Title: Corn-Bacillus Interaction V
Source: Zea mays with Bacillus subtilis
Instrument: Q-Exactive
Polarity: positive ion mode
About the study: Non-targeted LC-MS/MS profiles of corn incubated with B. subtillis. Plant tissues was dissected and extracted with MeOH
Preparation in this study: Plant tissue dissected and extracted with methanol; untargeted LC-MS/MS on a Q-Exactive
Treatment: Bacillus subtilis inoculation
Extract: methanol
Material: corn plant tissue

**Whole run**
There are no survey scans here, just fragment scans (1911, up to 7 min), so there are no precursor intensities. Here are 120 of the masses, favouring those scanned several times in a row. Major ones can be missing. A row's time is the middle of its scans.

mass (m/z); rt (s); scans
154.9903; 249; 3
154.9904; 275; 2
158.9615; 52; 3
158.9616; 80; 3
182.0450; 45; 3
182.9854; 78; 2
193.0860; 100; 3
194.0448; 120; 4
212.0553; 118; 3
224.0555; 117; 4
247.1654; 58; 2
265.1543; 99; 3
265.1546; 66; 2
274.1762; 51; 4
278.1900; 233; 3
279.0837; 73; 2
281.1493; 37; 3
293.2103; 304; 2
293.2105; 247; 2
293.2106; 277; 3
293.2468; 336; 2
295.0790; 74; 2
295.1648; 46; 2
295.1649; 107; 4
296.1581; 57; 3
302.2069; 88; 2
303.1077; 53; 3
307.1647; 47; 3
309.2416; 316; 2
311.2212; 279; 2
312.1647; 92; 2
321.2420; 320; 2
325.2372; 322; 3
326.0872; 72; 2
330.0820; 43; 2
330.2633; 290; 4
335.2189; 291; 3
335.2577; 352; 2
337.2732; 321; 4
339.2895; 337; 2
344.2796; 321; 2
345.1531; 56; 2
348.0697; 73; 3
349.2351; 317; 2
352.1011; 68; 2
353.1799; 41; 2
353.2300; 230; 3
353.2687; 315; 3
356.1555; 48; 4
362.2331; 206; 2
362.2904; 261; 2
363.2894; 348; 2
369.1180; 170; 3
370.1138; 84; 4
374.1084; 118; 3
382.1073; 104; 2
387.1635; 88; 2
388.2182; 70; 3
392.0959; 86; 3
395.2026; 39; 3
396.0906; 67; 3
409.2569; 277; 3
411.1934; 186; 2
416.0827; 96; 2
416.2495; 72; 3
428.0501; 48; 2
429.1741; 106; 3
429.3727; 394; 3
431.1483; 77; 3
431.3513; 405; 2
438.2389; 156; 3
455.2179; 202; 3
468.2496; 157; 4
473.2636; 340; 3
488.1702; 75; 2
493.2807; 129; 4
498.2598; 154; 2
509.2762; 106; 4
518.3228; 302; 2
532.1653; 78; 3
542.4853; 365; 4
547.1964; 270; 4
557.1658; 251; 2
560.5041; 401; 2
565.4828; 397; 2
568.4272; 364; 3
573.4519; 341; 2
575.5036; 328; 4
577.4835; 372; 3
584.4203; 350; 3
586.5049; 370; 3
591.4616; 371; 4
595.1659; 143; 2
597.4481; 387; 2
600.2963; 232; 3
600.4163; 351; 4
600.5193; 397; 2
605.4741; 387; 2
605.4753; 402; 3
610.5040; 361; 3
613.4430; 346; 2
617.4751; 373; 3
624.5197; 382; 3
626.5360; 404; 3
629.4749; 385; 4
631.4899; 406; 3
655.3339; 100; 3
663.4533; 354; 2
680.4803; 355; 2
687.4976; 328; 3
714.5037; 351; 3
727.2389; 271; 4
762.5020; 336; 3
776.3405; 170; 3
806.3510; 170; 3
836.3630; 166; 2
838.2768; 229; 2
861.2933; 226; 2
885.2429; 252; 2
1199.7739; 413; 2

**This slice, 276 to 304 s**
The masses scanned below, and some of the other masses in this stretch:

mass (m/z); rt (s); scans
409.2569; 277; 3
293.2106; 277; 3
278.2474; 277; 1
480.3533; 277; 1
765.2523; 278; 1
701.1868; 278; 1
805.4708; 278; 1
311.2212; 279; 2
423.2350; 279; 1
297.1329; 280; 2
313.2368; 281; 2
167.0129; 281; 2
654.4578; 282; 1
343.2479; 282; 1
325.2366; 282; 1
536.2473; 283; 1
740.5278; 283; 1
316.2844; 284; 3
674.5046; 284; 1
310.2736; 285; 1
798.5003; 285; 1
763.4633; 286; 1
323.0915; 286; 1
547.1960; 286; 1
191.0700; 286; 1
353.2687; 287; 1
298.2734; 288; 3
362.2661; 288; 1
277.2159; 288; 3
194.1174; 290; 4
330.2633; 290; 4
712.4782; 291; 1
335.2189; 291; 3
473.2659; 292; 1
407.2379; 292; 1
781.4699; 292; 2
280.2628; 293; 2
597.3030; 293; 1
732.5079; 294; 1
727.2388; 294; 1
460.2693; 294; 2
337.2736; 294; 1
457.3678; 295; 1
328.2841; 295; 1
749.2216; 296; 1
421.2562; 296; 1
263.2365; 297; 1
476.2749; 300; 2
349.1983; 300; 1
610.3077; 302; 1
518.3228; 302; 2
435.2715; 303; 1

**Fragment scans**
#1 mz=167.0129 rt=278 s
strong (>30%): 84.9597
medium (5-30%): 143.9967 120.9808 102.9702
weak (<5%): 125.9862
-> Likely inorganic or metal-containing ion.

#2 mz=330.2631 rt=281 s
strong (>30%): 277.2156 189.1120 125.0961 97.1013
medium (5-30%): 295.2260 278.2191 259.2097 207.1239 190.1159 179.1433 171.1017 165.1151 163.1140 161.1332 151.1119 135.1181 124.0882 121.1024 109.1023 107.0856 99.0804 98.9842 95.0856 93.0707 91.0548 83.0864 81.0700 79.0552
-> Ion C18H36NO4+, likely [M+NH4]+ of C18H32O4; structure open. This scan alone may not settle the call.
Peaks: 295.2260 C18H31O3+ loss of H2O + NH3; 277.2156 C18H29O2+ loss of 2 H2O + NH3; 189.1120 C9H17O4+; 179.1433 C12H19O+; 171.1017 C9H15O3+; 161.1332 C12H17+; 151.1119 C10H15O+; 125.0961 C8H13O+; 109.1023 C8H13+; 107.0856 C8H11+; 99.0804 C6H11O+; 97.1013 C7H13+; 95.0856 C7H11+; 93.0707 C7H9+; 91.0548 C7H7+; 83.0864 C6H11+; 81.0700 C6H9+; 79.0552 C6H7+

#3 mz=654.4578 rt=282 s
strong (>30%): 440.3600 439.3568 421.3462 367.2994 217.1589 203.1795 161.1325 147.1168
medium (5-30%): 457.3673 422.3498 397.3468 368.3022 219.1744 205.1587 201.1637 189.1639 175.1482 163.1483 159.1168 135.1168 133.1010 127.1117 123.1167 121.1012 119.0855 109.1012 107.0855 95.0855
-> Ion formula C36H64NO9+; adduct and structure open.
Peaks: 457.3673 C30H49O3+; 397.3468 C28H45O+; 219.1744 C15H23O+; 217.1589 C15H21O+; 205.1587 C14H21O+; 203.1795 C15H23+; 201.1637 C15H21+; 189.1639 C14H21+; 175.1482 C13H19+; 163.1483 C12H19+; 161.1325 C12H17+; 159.1168 C12H15+; 147.1168 C11H15+; 135.1168 C10H15+; 133.1010 C10H13+; 127.1117 C8H15O+; 123.1167 C9H15+; 121.1012 C9H13+; 119.0855 C9H11+; 109.1012 C8H13+; 107.0855 C8H11+; 95.0855 C7H11+

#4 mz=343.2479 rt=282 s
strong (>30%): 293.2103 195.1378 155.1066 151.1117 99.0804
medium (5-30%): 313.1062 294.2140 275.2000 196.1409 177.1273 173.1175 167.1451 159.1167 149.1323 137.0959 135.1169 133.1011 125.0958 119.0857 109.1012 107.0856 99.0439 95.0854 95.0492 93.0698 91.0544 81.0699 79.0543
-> A weak lead: FA 18:2;O3 methyl ester, C19H34O5, [M+H]+.
Peaks: 293.2103 C18H29O3+; 275.2000 C18H27O2+; 195.1378 C12H19O2+; 177.1273 C12H17O+; 173.1175 C9H17O3+; 159.1167 C12H15+; 155.1066 C9H15O2+; 151.1117 C10H15O+; 149.1323 C11H17+; 137.0959 C9H13O+; 135.1169 C10H15+; 133.1011 C10H13+; 125.0958 C8H13O+; 119.0857 C9H11+; 109.1012 C8H13+; 107.0856 C8H11+; 99.0804 C6H11O+; 99.0439 C5H7O2+; 95.0854 C7H11+; 95.0492 C6H7O+; 93.0698 C7H9+; 91.0544 C7H7+; 81.0699 C6H9+; 79.0543 C6H7+

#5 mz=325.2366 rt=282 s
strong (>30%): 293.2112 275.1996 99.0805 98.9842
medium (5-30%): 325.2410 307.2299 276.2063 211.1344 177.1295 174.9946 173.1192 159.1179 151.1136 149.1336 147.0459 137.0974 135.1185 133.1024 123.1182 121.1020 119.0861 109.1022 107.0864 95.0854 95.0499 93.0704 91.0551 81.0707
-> Comes out with scan 4, and the two masses fit one molecule, C19H34O5, as [M+H]+ there and [M+H-H2O]+ here. So this ion is probably C19H33O4+.

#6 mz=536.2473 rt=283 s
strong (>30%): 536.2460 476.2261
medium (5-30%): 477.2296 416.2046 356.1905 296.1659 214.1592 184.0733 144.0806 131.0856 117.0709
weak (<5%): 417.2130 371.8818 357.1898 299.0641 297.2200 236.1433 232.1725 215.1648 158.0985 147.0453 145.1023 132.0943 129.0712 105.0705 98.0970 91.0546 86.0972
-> Precursor loses C2H4O2 to 476.2261. Small ions: 145.1023 C11H13+, 144.0806 C10H10N+, 131.0856 C10H11+, 117.0709 C9H9+, 91.0546 C7H7+. No formula scored well. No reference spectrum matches.

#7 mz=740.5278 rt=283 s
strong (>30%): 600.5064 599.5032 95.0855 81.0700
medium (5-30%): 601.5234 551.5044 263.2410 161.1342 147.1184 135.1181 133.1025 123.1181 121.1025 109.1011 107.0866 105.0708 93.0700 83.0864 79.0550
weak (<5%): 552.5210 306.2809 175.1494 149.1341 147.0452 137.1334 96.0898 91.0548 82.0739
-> Ion C41H75NO8P+, likely [M+H]+ of C41H74NO8P; structure open.
Peaks: 601.5234 C39H69O4+; 599.5032 C39H67O4+; 551.5044 C35H67O4+; 306.2809 C20H36NO+; 109.1011 C8H13+; 107.0866 C8H11+; 105.0708 C8H9+; 95.0855 C7H11+; 93.0700 C7H9+; 83.0864 C6H11+; 81.0700 C6H9+; 79.0550 C6H7+

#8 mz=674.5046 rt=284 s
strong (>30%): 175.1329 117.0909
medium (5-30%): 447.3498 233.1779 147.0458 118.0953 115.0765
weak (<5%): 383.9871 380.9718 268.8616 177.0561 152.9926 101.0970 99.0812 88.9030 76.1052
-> [M+NH4]+ of C33H68O12; best candidate, uncertain: PPG (11), CC(O)COC(C)COC(C)COC(C)COC(C)COC(C)COC(C)COC(C)COC(C)COC(C)COC(C)CO.
Peaks: 175.1329 C9H19O3+; 117.0909 C6H13O2+; 115.0765 C6H11O2+
Ranked candidates for C33H68O12 [M+NH4]+: PPG (11), CC(O)COC(C)COC(C)COC(C)COC(C)COC(C)COC(C)COC(C)COC(C)COC(C)COC(C)CO: 0.69; something else: 0.31

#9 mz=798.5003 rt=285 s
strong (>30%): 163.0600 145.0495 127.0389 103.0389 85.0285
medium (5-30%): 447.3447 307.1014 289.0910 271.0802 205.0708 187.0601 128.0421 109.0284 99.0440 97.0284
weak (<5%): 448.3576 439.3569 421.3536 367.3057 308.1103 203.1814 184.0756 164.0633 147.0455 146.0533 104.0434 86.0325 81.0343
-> Ion C42H72NO13+, likely [M+NH4]+ of C42H68O13; structure open.
Peaks: 447.3447 C28H47O4+; 307.1014 C12H19O9+; 289.0910 C12H17O8+; 271.0802 C12H15O7+; 205.0708 C8H13O6+; 187.0601 C8H11O5+; 163.0600 C6H11O5+; 145.0495 C6H9O4+; 127.0389 C6H7O3+; 109.0284 C6H5O2+; 103.0389 C4H7O3+; 99.0440 C5H7O2+; 97.0284 C5H5O2+; 85.0285 C4H5O2+

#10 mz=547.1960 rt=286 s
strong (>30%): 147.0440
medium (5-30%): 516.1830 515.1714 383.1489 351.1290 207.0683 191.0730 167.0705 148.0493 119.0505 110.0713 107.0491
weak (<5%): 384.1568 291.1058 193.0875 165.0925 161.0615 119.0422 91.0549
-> Ion formula probably C31H31O9+.
Peaks: 515.1714 C30H27O8+ loss of CH4O; 383.1489 C22H23O6+; 291.1058 C12H19O8+; 167.0705 C9H11O3+; 147.0440 C9H7O2+; 107.0491 C7H7O+

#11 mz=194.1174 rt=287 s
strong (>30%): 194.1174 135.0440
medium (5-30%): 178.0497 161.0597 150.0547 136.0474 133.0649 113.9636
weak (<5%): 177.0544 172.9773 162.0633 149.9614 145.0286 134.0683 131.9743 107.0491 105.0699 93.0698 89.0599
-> Ion C11H16NO2+, likely [M+H]+ of C11H15NO2; structure open.
Peaks: 194.1174 C11H16NO2+ precursor; 150.0547 C8H8NO2+ loss of C3H8; 135.0440 C8H7O2+ loss of C3H9N; 133.0649 C9H9O+ loss of C2H7NO; 107.0491 C7H7O+ loss of C4H9NO; 105.0699 C8H9+ loss of C3H7NO2

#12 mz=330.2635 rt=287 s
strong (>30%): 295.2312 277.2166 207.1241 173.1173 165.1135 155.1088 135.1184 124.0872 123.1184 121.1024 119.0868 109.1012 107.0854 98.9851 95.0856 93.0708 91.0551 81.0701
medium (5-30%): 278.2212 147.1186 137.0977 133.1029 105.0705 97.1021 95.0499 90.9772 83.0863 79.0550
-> Ion C18H36NO4+, likely [M+NH4]+ of C18H32O4; structure open.
Peaks: 277.2166 C18H29O2+ loss of 2 H2O + NH3; 173.1173 C9H17O3+; 121.1024 C9H13+; 109.1012 C8H13+; 107.0854 C8H11+; 105.0705 C8H9+; 97.1021 C7H13+; 95.0856 C7H11+; 95.0499 C6H7O+; 93.0708 C7H9+; 91.0551 C7H7+; 83.0863 C6H11+; 81.0701 C6H9+; 79.0550 C6H7+

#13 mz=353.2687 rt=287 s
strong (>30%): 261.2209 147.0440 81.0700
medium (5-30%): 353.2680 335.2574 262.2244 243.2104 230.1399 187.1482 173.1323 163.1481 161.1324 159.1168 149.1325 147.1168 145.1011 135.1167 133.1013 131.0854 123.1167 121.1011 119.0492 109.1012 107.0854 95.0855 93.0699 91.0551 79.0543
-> Ion C21H37O4+, likely [M+H]+ of C21H36O4; structure open.
Peaks: 353.2680 C21H37O4+ precursor; 335.2574 C21H35O3+ loss of H2O; 261.2209 C18H29O+ loss of C3H8O3; 243.2104 C18H27+; 187.1482 C14H19+; 173.1323 C13H17+; 163.1481 C12H19+; 161.1324 C12H17+; 159.1168 C12H15+; 149.1325 C11H17+; 147.1168 C11H15+; 147.0440 C9H7O2+; 145.1011 C11H13+; 135.1167 C10H15+; 133.1013 C10H13+; 131.0854 C10H11+; 123.1167 C9H15+; 121.1011 C9H13+; 119.0492 C8H7O+; 109.1012 C8H13+; 107.0854 C8H11+; 95.0855 C7H11+; 93.0699 C7H9+; 91.0551 C7H7+; 81.0700 C6H9+; 79.0543 C6H7+

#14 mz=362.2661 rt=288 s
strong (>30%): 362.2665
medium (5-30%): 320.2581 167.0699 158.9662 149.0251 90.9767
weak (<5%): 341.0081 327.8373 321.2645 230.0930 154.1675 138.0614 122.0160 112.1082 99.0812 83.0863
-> Small ions: 99.0812 C6H11O+, 83.0863 C6H11+. No formula scored well. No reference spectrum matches.

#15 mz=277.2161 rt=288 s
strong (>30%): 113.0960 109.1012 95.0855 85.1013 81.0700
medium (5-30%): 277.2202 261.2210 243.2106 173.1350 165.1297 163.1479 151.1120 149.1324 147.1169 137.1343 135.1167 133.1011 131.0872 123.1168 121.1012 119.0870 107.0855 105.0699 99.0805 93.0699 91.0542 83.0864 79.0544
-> Ion formula C18H29O2+; adduct and structure open.
Peaks: 163.1479 C12H19+; 151.1120 C10H15O+; 149.1324 C11H17+; 147.1169 C11H15+; 135.1167 C10H15+; 133.1011 C10H13+; 123.1168 C9H15+; 121.1012 C9H13+; 113.0960 C7H13O+; 109.1012 C8H13+; 107.0855 C8H11+; 105.0699 C8H9+; 99.0805 C6H11O+; 95.0855 C7H11+; 93.0699 C7H9+; 91.0542 C7H7+; 85.1013 C6H13+; 83.0864 C6H11+; 81.0700 C6H9+; 79.0544 C6H7+

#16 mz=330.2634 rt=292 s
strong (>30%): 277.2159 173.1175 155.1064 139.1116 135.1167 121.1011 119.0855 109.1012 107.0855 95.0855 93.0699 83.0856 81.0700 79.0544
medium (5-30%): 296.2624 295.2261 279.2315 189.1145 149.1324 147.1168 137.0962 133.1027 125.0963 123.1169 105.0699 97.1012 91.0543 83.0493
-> Ion C18H36NO4+, likely [M+NH4]+ of C18H32O4; structure open.
Peaks: 295.2261 C18H31O3+ loss of H2O + NH3; 277.2159 C18H29O2+ loss of 2 H2O + NH3; 173.1175 C9H17O3+; 155.1064 C9H15O2+; 149.1324 C11H17+; 147.1168 C11H15+; 139.1116 C9H15O+; 137.0962 C9H13O+; 135.1167 C10H15+; 125.0963 C8H13O+; 123.1169 C9H15+; 121.1011 C9H13+; 119.0855 C9H11+; 109.1012 C8H13+; 107.0855 C8H11+; 105.0699 C8H9+; 97.1012 C7H13+; 95.0855 C7H11+; 93.0699 C7H9+; 91.0543 C7H7+; 83.0856 C6H11+; 83.0493 C5H7O+; 81.0700 C6H9+; 79.0544 C6H7+

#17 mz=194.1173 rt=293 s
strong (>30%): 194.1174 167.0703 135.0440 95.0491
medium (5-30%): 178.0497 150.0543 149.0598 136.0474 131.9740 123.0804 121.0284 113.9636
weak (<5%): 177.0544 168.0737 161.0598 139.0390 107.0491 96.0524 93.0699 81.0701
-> Ion formula C11H16NO2+; adduct and structure open.
Peaks: 194.1174 C11H16NO2+ precursor; 150.0543 C8H8NO2+ loss of C3H8; 149.0598 C9H9O2+ loss of C2H7N; 135.0440 C8H7O2+ loss of C3H9N; 123.0804 C8H11O+ loss of C3H5NO; 121.0284 C7H5O2+ loss of C4H11N; 107.0491 C7H7O+ loss of C4H9NO; 95.0491 C6H7O+ loss of C5H9NO

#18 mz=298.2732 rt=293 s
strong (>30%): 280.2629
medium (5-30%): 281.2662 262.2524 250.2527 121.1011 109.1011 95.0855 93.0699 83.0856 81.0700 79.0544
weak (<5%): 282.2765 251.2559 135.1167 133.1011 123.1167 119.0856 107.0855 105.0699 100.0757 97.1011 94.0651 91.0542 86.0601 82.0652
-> A weak lead: SPB 18:2;O2, C18H35NO2, [M+H]+.
Peaks: 280.2629 C18H34NO+ loss of H2O; 262.2524 C18H32N+ loss of 2 H2O; 250.2527 C17H32N+ loss of CH4O2; 121.1011 C9H13+; 119.0856 C9H11+; 109.1011 C8H13+; 107.0855 C8H11+; 97.1011 C7H13+; 95.0855 C7H11+; 93.0699 C7H9+; 91.0542 C7H7+; 83.0856 C6H11+; 82.0652 C5H8N+; 81.0700 C6H9+; 79.0544 C6H7+

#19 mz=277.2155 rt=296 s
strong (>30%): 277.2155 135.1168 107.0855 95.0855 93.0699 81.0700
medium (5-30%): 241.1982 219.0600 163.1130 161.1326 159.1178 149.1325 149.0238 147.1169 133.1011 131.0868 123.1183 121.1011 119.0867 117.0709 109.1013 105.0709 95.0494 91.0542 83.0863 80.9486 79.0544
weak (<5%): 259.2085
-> Ion formula C18H29O2+; adduct and structure open.
Peaks: 277.2155 C18H29O2+ precursor; 163.1130 C11H15O+; 161.1326 C12H17+; 159.1178 C12H15+; 149.1325 C11H17+; 147.1169 C11H15+; 135.1168 C10H15+; 133.1011 C10H13+; 121.1011 C9H13+; 119.0867 C9H11+; 117.0709 C9H9+; 109.1013 C8H13+; 107.0855 C8H11+; 105.0709 C8H9+; 95.0855 C7H11+; 95.0494 C6H7O+; 93.0699 C7H9+; 91.0542 C7H7+; 83.0863 C6H11+; 81.0700 C6H9+; 79.0544 C6H7+

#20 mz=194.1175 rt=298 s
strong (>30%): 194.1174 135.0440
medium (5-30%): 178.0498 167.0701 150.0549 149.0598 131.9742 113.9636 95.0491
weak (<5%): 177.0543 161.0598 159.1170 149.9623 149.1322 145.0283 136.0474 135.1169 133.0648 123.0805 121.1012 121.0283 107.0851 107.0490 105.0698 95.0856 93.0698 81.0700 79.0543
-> Ion C11H16NO2+, likely [M+H]+ of C11H15NO2; structure open.
Peaks: 194.1174 C11H16NO2+ precursor; 150.0549 C8H8NO2+ loss of C3H8; 149.0598 C9H9O2+ loss of C2H7N; 135.0440 C8H7O2+ loss of C3H9N; 123.0805 C8H11O+ loss of C3H5NO; 107.0851 C8H11+ loss of C3H5NO2; 107.0490 C7H7O+ loss of C4H9NO; 105.0698 C8H9+ loss of C3H7NO2; 95.0491 C6H7O+ loss of C5H9NO; 93.0698 C7H9+; 81.0700 C6H9+

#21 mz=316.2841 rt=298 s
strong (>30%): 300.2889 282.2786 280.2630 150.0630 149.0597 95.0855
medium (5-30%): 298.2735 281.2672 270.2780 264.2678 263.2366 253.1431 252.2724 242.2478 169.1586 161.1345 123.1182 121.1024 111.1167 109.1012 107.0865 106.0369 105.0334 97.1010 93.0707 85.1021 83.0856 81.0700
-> Ion C18H38NO3+, likely [M+H]+ of C18H37NO3; structure open.

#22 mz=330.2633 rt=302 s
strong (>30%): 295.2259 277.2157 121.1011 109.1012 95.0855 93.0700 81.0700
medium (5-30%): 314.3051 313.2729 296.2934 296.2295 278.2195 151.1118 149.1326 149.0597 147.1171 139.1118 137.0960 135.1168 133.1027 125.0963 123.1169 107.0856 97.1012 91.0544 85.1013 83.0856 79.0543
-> Tentatively CCCCCC1OC1CC1OC1CCCCCCCC(=O)O or a related isomer (C18H32O4, [M+NH4]+).
Peaks: 295.2259 C18H31O3+ loss of H2O + NH3; 277.2157 C18H29O2+ loss of 2 H2O + NH3; 151.1118 C10H15O+; 149.1326 C11H17+; 149.0597 C9H9O2+; 147.1171 C11H15+; 139.1118 C9H15O+; 137.0960 C9H13O+; 135.1168 C10H15+; 125.0963 C8H13O+; 123.1169 C9H15+; 121.1011 C9H13+; 109.1012 C8H13+; 107.0856 C8H11+; 97.1012 C7H13+; 95.0855 C7H11+; 93.0700 C7H9+; 91.0544 C7H7+; 85.1013 C6H13+; 83.0856 C6H11+; 81.0700 C6H9+; 79.0543 C6H7+
Ranked candidates for C18H32O4 [M+NH4]+: CCCCCC1OC1CC1OC1CCCCCCCC(=O)O: 0.41; something else: 0.59

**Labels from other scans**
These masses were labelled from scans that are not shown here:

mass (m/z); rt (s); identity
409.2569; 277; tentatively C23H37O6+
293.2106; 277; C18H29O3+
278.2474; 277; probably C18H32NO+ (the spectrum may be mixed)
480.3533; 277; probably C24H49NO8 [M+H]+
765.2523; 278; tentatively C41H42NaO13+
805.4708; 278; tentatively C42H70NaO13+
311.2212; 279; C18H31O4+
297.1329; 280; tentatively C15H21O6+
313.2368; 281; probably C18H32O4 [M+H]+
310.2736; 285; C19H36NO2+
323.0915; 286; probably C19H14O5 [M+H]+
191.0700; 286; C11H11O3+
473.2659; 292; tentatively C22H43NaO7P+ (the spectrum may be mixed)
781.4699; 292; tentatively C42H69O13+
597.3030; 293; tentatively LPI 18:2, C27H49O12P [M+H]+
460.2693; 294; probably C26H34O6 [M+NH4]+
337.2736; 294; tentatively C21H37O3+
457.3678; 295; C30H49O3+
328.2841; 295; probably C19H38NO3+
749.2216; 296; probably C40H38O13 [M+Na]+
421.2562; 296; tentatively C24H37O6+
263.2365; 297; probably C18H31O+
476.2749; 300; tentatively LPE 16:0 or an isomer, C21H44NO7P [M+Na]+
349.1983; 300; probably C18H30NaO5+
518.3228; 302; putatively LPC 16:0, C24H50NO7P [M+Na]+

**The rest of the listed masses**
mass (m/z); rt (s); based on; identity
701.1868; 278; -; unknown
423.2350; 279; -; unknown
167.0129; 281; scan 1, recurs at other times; probably an inorganic or metal-containing ion (perhaps background, or a peak's tail)
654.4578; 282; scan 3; C36H64NO9+
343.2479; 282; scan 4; tentatively FA 18:2;O3 methyl ester, C19H34O5 [M+H]+
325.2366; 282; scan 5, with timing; probably [M+H-H2O]+ of the molecule that gives 343.2479 (tentatively FA 18:2;O3 methyl ester)
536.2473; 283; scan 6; unknown
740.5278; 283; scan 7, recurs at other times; probably C41H74NO8P [M+H]+ (perhaps background, or a peak's tail)
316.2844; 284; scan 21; probably C18H37NO3 [M+H]+
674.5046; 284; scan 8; tentatively PPG (11), C33H68O12 [M+NH4]+, usually a lab contaminant
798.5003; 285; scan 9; probably C42H68O13 [M+NH4]+
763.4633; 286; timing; probably [M+H-H2O]+ of the molecule that gives 798.5003 (C42H68O13)
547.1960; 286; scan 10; tentatively C31H31O9+
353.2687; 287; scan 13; probably C21H36O4 [M+H]+
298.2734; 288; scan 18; tentatively SPB 18:2;O2, C18H35NO2 [M+H]+
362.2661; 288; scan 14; unknown
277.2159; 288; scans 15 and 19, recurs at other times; C18H29O2+ (perhaps background, or a peak's tail)
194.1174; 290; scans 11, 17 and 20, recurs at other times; probably C11H15NO2 [M+H]+ (perhaps background, or a peak's tail)
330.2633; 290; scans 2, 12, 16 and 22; tentatively CCCCCC1OC1CC1OC1CCCCCCCC(=O)O or an isomer, C18H32O4 [M+NH4]+
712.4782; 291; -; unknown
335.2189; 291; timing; probably [M+Na]+ of the molecule that gives 330.2633 (tentatively CCCCCC1OC1CC1OC1CCCCCCCC(=O)O or an isomer)
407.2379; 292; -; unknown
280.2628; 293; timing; probably [M+H-H2O]+ of the molecule that gives 298.2734 (tentatively SPB 18:2;O2)
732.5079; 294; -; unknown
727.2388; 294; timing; probably [M+H]+ of the molecule that gives 749.2216 (C40H38O13)
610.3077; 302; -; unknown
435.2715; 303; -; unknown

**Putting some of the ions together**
- At 282 s, 2 masses probably come from one molecule, tentatively FA 18:2;O3 methyl ester (C19H34O5): 343.2479 [M+H]+ and 325.2366 [M+H-H2O]+.
- At 285 s, 2 masses probably come from one molecule, C42H68O13: 798.5003 [M+NH4]+ and 763.4633 [M+H-H2O]+.
- At 288 s, 2 masses probably come from one molecule, tentatively SPB 18:2;O2 (C18H35NO2): 298.2734 [M+H]+ and 280.2628 [M+H-H2O]+.
- At 290 s, 2 masses probably come from one molecule, tentatively CCCCCC1OC1CC1OC1CCCCCCCC(=O)O or an isomer (C18H32O4): 330.2633 [M+NH4]+ and 335.2189 [M+Na]+.
- At 296 s, 2 masses probably come from one molecule, C40H38O13: 749.2216 [M+Na]+ and 727.2388 [M+H]+.